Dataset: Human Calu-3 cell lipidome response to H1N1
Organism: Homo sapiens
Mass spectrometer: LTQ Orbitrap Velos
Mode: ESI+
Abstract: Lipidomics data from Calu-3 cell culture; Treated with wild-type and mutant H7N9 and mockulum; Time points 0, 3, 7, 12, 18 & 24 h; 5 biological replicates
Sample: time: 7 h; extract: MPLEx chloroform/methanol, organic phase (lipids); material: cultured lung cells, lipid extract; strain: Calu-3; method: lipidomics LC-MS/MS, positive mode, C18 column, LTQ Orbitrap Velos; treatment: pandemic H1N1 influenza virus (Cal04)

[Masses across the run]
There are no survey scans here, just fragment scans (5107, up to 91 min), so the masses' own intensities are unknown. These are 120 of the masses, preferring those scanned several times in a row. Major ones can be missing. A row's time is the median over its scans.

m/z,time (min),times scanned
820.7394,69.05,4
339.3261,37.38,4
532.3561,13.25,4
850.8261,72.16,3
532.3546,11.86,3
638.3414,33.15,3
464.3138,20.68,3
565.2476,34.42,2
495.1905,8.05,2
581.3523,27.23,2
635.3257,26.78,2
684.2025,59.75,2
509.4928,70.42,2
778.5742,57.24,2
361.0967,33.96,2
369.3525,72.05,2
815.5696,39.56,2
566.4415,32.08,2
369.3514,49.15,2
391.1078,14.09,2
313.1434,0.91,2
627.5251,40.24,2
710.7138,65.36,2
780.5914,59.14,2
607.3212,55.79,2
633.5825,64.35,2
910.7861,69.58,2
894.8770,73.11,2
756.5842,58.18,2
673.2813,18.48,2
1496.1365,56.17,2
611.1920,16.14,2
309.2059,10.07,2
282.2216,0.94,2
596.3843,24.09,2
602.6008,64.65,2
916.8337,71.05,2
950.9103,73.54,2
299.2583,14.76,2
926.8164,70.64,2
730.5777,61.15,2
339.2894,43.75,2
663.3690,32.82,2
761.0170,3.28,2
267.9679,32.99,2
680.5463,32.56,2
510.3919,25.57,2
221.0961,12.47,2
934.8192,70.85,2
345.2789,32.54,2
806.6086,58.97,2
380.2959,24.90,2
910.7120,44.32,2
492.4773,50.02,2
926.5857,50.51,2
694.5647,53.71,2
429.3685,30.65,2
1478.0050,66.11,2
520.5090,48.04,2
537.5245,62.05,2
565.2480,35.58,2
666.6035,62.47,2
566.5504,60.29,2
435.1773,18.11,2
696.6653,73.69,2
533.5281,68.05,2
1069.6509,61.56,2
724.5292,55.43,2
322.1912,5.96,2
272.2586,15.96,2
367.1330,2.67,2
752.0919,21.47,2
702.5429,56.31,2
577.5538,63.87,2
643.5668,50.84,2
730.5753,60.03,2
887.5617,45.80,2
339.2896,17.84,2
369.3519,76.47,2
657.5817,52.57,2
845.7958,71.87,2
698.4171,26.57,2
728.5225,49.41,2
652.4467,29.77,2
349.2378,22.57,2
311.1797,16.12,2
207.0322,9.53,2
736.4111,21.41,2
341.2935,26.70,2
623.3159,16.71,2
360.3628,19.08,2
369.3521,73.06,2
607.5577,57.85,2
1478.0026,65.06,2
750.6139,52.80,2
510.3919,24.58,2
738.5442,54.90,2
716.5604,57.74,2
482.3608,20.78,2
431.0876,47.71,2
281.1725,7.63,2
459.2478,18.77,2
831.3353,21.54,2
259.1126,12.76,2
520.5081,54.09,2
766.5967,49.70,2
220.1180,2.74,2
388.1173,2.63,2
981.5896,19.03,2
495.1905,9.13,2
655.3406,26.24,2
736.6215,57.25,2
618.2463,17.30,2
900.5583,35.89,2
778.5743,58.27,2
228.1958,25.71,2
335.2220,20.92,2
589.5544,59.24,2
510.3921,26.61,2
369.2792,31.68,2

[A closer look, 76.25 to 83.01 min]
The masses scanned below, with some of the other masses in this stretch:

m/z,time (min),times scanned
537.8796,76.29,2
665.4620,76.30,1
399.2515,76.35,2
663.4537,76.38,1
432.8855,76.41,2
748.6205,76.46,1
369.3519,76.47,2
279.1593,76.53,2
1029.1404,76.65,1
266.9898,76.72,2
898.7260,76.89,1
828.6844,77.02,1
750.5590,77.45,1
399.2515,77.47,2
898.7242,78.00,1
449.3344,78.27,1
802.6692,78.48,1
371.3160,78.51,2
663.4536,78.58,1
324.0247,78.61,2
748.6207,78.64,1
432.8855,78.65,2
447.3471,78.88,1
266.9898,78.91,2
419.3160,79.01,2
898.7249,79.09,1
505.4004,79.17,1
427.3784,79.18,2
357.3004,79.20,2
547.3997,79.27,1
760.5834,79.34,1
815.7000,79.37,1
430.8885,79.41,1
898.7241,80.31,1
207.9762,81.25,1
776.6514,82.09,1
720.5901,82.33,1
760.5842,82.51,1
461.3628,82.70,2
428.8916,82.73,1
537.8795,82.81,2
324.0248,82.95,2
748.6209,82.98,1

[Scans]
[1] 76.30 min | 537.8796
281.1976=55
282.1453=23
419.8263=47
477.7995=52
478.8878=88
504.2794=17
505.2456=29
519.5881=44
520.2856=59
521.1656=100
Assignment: Likely inorganic or metal-containing ion. A better scan would help confirm this.

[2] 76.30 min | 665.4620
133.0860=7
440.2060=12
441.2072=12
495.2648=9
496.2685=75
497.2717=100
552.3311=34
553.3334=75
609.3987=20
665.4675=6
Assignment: Precursor loses C4H8 to 609.3987. Fragments with one fitting formula: 133.0860 C6H13O3+. No confident formula. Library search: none.

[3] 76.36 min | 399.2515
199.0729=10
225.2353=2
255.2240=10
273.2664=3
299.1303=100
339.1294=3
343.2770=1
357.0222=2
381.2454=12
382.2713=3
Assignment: Composition C18H40O7P+; not identified further. A better scan would help confirm this. Much of the strong signal is not assigned to this ion.

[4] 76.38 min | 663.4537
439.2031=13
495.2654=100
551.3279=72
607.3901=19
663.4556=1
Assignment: [M+H]+ of C42H63O4P, probably Tris(2,4-di-tert-butylphenyl)phosphate, CC(C)(C)c1ccc(OP(=O)(Oc2ccc(C(C)(C)C)cc2C(C)(C)C)Oc2ccc(C(C)(C)C)cc2C(C)(C)C)c(C(C)(C)C)c1. Class: Organic phosphoric acids and derivatives.
Structure candidates for C42H63O4P [M+H]+, most likely first:
- Tris(2,4-di-tert-butylphenyl)phosphate, CC(C)(C)c1ccc(OP(=O)(Oc2ccc(C(C)(C)C)cc2C(C)(C)C)Oc2ccc(C(C)(C)C)cc2C(C)(C)C)c(C(C)(C)C)c1 80%
- tris(3,5-ditert-butylphenyl) phosphate, CC(C)(C)c1cc(OP(=O)(Oc2cc(C(C)(C)C)cc(C(C)(C)C)c2)Oc2cc(C(C)(C)C)cc(C(C)(C)C)c2)cc(C(C)(C)C)c1 4%
- other 16%
Assigned peaks:
- 439.2031 = C26H32O4P+
- 495.2654 = C30H40O4P+
- 551.3279 = C34H48O4P+
- 607.3901 = C38H56O4P+ loss of C4H8
- 663.4556 = precursor

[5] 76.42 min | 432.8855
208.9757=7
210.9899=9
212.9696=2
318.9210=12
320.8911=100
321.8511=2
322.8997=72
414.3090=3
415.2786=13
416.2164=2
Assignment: Likely inorganic or metal-containing ion.

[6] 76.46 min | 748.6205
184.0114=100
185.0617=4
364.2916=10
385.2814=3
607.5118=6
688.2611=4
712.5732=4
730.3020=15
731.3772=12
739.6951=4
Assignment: Best ion formula, uncertain: C42H87NO7P+. A better scan would help confirm this.

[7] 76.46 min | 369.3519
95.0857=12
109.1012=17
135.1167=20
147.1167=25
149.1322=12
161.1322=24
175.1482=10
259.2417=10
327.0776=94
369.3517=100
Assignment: Composition C27H45+; not identified further.
Assigned peaks:
- 95.0857 = C7H11+
- 109.1012 = C8H13+
- 135.1167 = C10H15+
- 147.1167 = C11H15+
- 149.1322 = C11H17+
- 161.1322 = C12H17+
- 175.1482 = C13H19+
- 259.2417 = C19H31+
- 369.3517 = precursor

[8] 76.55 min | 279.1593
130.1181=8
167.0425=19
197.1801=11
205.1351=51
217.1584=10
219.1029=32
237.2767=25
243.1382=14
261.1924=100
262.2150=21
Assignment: Composition C16H23O4+; not identified further. A better scan would help confirm this. Much of the strong signal is not assigned to this ion.

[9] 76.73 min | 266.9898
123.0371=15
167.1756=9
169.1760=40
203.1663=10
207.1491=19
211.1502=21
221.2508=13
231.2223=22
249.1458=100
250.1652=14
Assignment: Likely inorganic or metal-containing ion. A better scan would help confirm this.

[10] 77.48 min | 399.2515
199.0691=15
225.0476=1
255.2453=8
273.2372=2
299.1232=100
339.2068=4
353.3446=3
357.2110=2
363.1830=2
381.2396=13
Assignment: Composition C18H40O7P+; not identified further. A better scan would help confirm this.

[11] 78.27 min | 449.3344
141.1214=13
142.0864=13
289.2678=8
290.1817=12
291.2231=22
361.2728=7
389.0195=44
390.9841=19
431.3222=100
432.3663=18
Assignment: Precursor loses H2O to 431.3222. Fragments with one fitting formula: 142.0864 C7H12NO2+. No confident formula. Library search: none.

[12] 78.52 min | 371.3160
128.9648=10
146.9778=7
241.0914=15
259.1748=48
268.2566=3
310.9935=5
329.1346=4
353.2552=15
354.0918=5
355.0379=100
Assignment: Composition C22H43O4+; not identified further. A better scan would help confirm this. Much of the strong signal is not assigned to this ion.

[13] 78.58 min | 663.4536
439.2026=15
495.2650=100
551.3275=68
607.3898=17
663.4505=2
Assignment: [M+H]+ of C42H63O4P, probably Tris(2,4-di-tert-butylphenyl)phosphate, CC(C)(C)c1ccc(OP(=O)(Oc2ccc(C(C)(C)C)cc2C(C)(C)C)Oc2ccc(C(C)(C)C)cc2C(C)(C)C)c(C(C)(C)C)c1.
Structure candidates for C42H63O4P [M+H]+, most likely first:
- Tris(2,4-di-tert-butylphenyl)phosphate, CC(C)(C)c1ccc(OP(=O)(Oc2ccc(C(C)(C)C)cc2C(C)(C)C)Oc2ccc(C(C)(C)C)cc2C(C)(C)C)c(C(C)(C)C)c1 80%
- tris(3,5-ditert-butylphenyl) phosphate, CC(C)(C)c1cc(OP(=O)(Oc2cc(C(C)(C)C)cc(C(C)(C)C)c2)Oc2cc(C(C)(C)C)cc(C(C)(C)C)c2)cc(C(C)(C)C)c1 4%
- other 16%
Assigned peaks:
- 439.2026 = C26H32O4P+
- 495.2650 = C30H40O4P+
- 551.3275 = C34H48O4P+
- 607.3898 = C38H56O4P+ loss of C4H8
- 663.4505 = precursor

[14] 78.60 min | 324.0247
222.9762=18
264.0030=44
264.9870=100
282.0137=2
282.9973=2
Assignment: Precursor loses C2H4O2 to 264.0030. Tentative formulas, best first: C11H12NNaO7P+, score 0.20. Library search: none.

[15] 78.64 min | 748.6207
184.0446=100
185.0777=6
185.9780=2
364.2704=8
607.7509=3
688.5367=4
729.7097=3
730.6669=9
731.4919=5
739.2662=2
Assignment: Best ion formula, uncertain: C42H87NO7P+.

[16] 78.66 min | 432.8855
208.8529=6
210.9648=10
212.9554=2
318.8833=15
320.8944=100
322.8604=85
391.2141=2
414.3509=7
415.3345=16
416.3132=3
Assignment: Likely inorganic or metal-containing ion. A better scan would help confirm this.

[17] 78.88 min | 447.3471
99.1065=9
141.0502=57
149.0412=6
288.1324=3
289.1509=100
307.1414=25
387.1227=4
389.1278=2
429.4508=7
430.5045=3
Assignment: Best ion formula, uncertain: C28H47O4+. A better scan would help confirm this. Much of the strong signal is not assigned to this ion.

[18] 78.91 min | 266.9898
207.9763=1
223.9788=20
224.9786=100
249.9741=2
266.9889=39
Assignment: Likely inorganic or metal-containing ion.

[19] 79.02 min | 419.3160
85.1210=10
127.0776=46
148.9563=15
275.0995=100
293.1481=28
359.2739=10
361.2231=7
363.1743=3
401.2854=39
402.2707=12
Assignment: Best ion formula, uncertain: C26H43O4+. A better scan would help confirm this. Much of the strong signal is not assigned to this ion.

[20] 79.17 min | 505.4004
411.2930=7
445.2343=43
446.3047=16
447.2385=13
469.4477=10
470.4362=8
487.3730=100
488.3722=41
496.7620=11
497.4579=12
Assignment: Best ion formula, uncertain: C30H53N2O4+.

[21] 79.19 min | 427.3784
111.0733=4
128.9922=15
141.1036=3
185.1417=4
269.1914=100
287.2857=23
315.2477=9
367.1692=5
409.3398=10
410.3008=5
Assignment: Composition C26H51O4+; not identified further. A better scan would help confirm this. Much of the strong signal is not assigned to this ion.

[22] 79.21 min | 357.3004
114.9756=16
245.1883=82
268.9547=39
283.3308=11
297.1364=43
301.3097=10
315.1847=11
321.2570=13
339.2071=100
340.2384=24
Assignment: Best ion formula, uncertain: C21H41O4+. A better scan would help confirm this. Much of the strong signal is not assigned to this ion.

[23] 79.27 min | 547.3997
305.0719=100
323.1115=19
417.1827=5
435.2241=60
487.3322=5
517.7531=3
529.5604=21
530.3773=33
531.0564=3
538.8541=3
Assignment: Composition C33H55O6+; not identified further. A better scan would help confirm this. Much of the strong signal is not assigned to this ion.

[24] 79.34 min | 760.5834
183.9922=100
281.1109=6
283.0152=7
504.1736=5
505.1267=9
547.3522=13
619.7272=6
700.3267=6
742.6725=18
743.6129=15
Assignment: Best ion formula, uncertain: C42H83NO8P+. Class: Glycerophospholipids.
Assigned peaks:
- 183.9922 = C7H5O4P+•

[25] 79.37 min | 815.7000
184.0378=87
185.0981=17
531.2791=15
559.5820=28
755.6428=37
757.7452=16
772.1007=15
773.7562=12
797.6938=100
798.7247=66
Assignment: Best ion formula, uncertain: C47H96N2O6P+.

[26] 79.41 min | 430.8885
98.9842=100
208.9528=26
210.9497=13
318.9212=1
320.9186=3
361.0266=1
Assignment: Likely inorganic or metal-containing ion.

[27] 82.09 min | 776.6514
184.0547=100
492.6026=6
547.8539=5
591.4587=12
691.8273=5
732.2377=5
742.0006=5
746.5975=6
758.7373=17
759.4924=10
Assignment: Best ion formula, uncertain: C44H91NO7P+. Much of the strong signal is not assigned to this ion.

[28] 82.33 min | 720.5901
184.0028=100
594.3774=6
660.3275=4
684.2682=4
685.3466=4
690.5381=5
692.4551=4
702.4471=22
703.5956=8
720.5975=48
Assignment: Best ion formula, uncertain: C40H83NO7P+.

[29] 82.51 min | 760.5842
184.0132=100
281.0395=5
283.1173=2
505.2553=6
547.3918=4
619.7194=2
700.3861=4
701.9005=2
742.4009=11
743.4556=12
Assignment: Composition C42H83NO8P+; not identified further. Class: Glycerophospholipids.

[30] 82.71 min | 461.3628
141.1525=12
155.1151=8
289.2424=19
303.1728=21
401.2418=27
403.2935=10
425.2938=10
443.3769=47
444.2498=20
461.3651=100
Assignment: Best ion formula, uncertain: C29H49O4+. A better scan would help confirm this. Much of the strong signal is not assigned to this ion.

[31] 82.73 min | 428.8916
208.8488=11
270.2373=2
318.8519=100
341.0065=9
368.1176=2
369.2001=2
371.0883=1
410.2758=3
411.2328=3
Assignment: Composition C9H16Cl6O4P+; not identified further. A better scan would help confirm this.

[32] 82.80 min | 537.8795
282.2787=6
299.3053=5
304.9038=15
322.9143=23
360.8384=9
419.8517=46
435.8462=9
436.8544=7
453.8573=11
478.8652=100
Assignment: Likely inorganic or metal-containing ion.

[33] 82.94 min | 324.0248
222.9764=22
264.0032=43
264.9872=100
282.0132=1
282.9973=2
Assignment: Precursor loses C2H4O2 to 264.0032. Tentative formulas, best first: C11H12NNaO7P+, score 0.17. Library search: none.

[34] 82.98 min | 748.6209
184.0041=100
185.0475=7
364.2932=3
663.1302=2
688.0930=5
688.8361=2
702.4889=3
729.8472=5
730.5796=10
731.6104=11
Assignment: Best ion formula, uncertain: C42H87NO7P+. A better scan would help confirm this.

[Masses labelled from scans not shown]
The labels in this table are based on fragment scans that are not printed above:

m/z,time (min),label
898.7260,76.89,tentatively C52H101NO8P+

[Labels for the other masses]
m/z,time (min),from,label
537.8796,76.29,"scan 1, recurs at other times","probably an inorganic or metal-containing ion (perhaps background, or a peak's tail)"
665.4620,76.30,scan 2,unknown
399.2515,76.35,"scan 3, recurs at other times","probably C18H40O7P+ (the spectrum may be mixed) (perhaps background, or a peak's tail)"
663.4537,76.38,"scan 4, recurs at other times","likely Tris(2,4-di-tert-butylphenyl)phosphate, C42H63O4P [M+H]+, usually a lab contaminant (perhaps background, or a peak's tail)"
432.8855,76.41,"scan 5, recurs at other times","probably an inorganic or metal-containing ion (perhaps background, or a peak's tail)"
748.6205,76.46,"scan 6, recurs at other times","tentatively C42H87NO7P+ (perhaps background, or a peak's tail)"
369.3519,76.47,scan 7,C27H45+
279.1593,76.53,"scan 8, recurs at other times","probably C16H23O4+ (the spectrum may be mixed) (perhaps background, or a peak's tail)"
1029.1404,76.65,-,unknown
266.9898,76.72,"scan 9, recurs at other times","probably an inorganic or metal-containing ion (perhaps background, or a peak's tail)"
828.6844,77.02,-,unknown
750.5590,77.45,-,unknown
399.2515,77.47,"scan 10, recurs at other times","probably C18H40O7P+ (perhaps background, or a peak's tail)"
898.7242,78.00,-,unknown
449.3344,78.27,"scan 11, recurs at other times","unknown (perhaps background, or a peak's tail)"
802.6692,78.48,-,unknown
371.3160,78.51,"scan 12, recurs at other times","probably C22H43O4+ (the spectrum may be mixed) (perhaps background, or a peak's tail)"
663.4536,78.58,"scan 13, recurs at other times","likely Tris(2,4-di-tert-butylphenyl)phosphate, C42H63O4P [M+H]+, usually a lab contaminant (perhaps background, or a peak's tail)"
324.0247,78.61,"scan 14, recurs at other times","unknown (perhaps background, or a peak's tail)"
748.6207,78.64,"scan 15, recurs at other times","tentatively C42H87NO7P+ (perhaps background, or a peak's tail)"
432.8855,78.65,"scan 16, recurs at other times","probably an inorganic or metal-containing ion (perhaps background, or a peak's tail)"
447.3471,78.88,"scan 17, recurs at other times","tentatively C28H47O4+ (the spectrum may be mixed) (perhaps background, or a peak's tail)"
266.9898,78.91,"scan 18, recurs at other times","probably an inorganic or metal-containing ion (perhaps background, or a peak's tail)"
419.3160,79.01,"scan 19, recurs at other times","tentatively C26H43O4+ (the spectrum may be mixed) (perhaps background, or a peak's tail)"
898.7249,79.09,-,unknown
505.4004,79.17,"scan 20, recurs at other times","tentatively C30H53N2O4+ (perhaps background, or a peak's tail)"
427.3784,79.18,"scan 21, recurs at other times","probably C26H51O4+ (the spectrum may be mixed) (perhaps background, or a peak's tail)"
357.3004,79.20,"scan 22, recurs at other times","tentatively C21H41O4+ (the spectrum may be mixed) (perhaps background, or a peak's tail)"
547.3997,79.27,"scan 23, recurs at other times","probably C33H55O6+ (the spectrum may be mixed) (perhaps background, or a peak's tail)"
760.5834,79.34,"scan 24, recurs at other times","tentatively C42H83NO8P+ (perhaps background, or a peak's tail)"
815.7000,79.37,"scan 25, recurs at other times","tentatively C47H96N2O6P+ (perhaps background, or a peak's tail)"
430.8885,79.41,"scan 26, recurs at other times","probably an inorganic or metal-containing ion (perhaps background, or a peak's tail)"
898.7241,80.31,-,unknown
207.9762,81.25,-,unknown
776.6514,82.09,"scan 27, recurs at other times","tentatively C44H91NO7P+ (the spectrum may be mixed) (perhaps background, or a peak's tail)"
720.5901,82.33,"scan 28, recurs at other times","tentatively C40H83NO7P+ (perhaps background, or a peak's tail)"
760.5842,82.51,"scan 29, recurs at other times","C42H83NO8P+ (perhaps background, or a peak's tail)"
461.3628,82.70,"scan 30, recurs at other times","tentatively C29H49O4+ (the spectrum may be mixed) (perhaps background, or a peak's tail)"
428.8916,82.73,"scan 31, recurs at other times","probably C9H16Cl6O4P+ (perhaps background, or a peak's tail)"
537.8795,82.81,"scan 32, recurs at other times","probably an inorganic or metal-containing ion (perhaps background, or a peak's tail)"
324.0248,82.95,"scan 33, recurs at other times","unknown (perhaps background, or a peak's tail)"
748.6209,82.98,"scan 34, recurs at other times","tentatively C42H87NO7P+ (perhaps background, or a peak's tail)"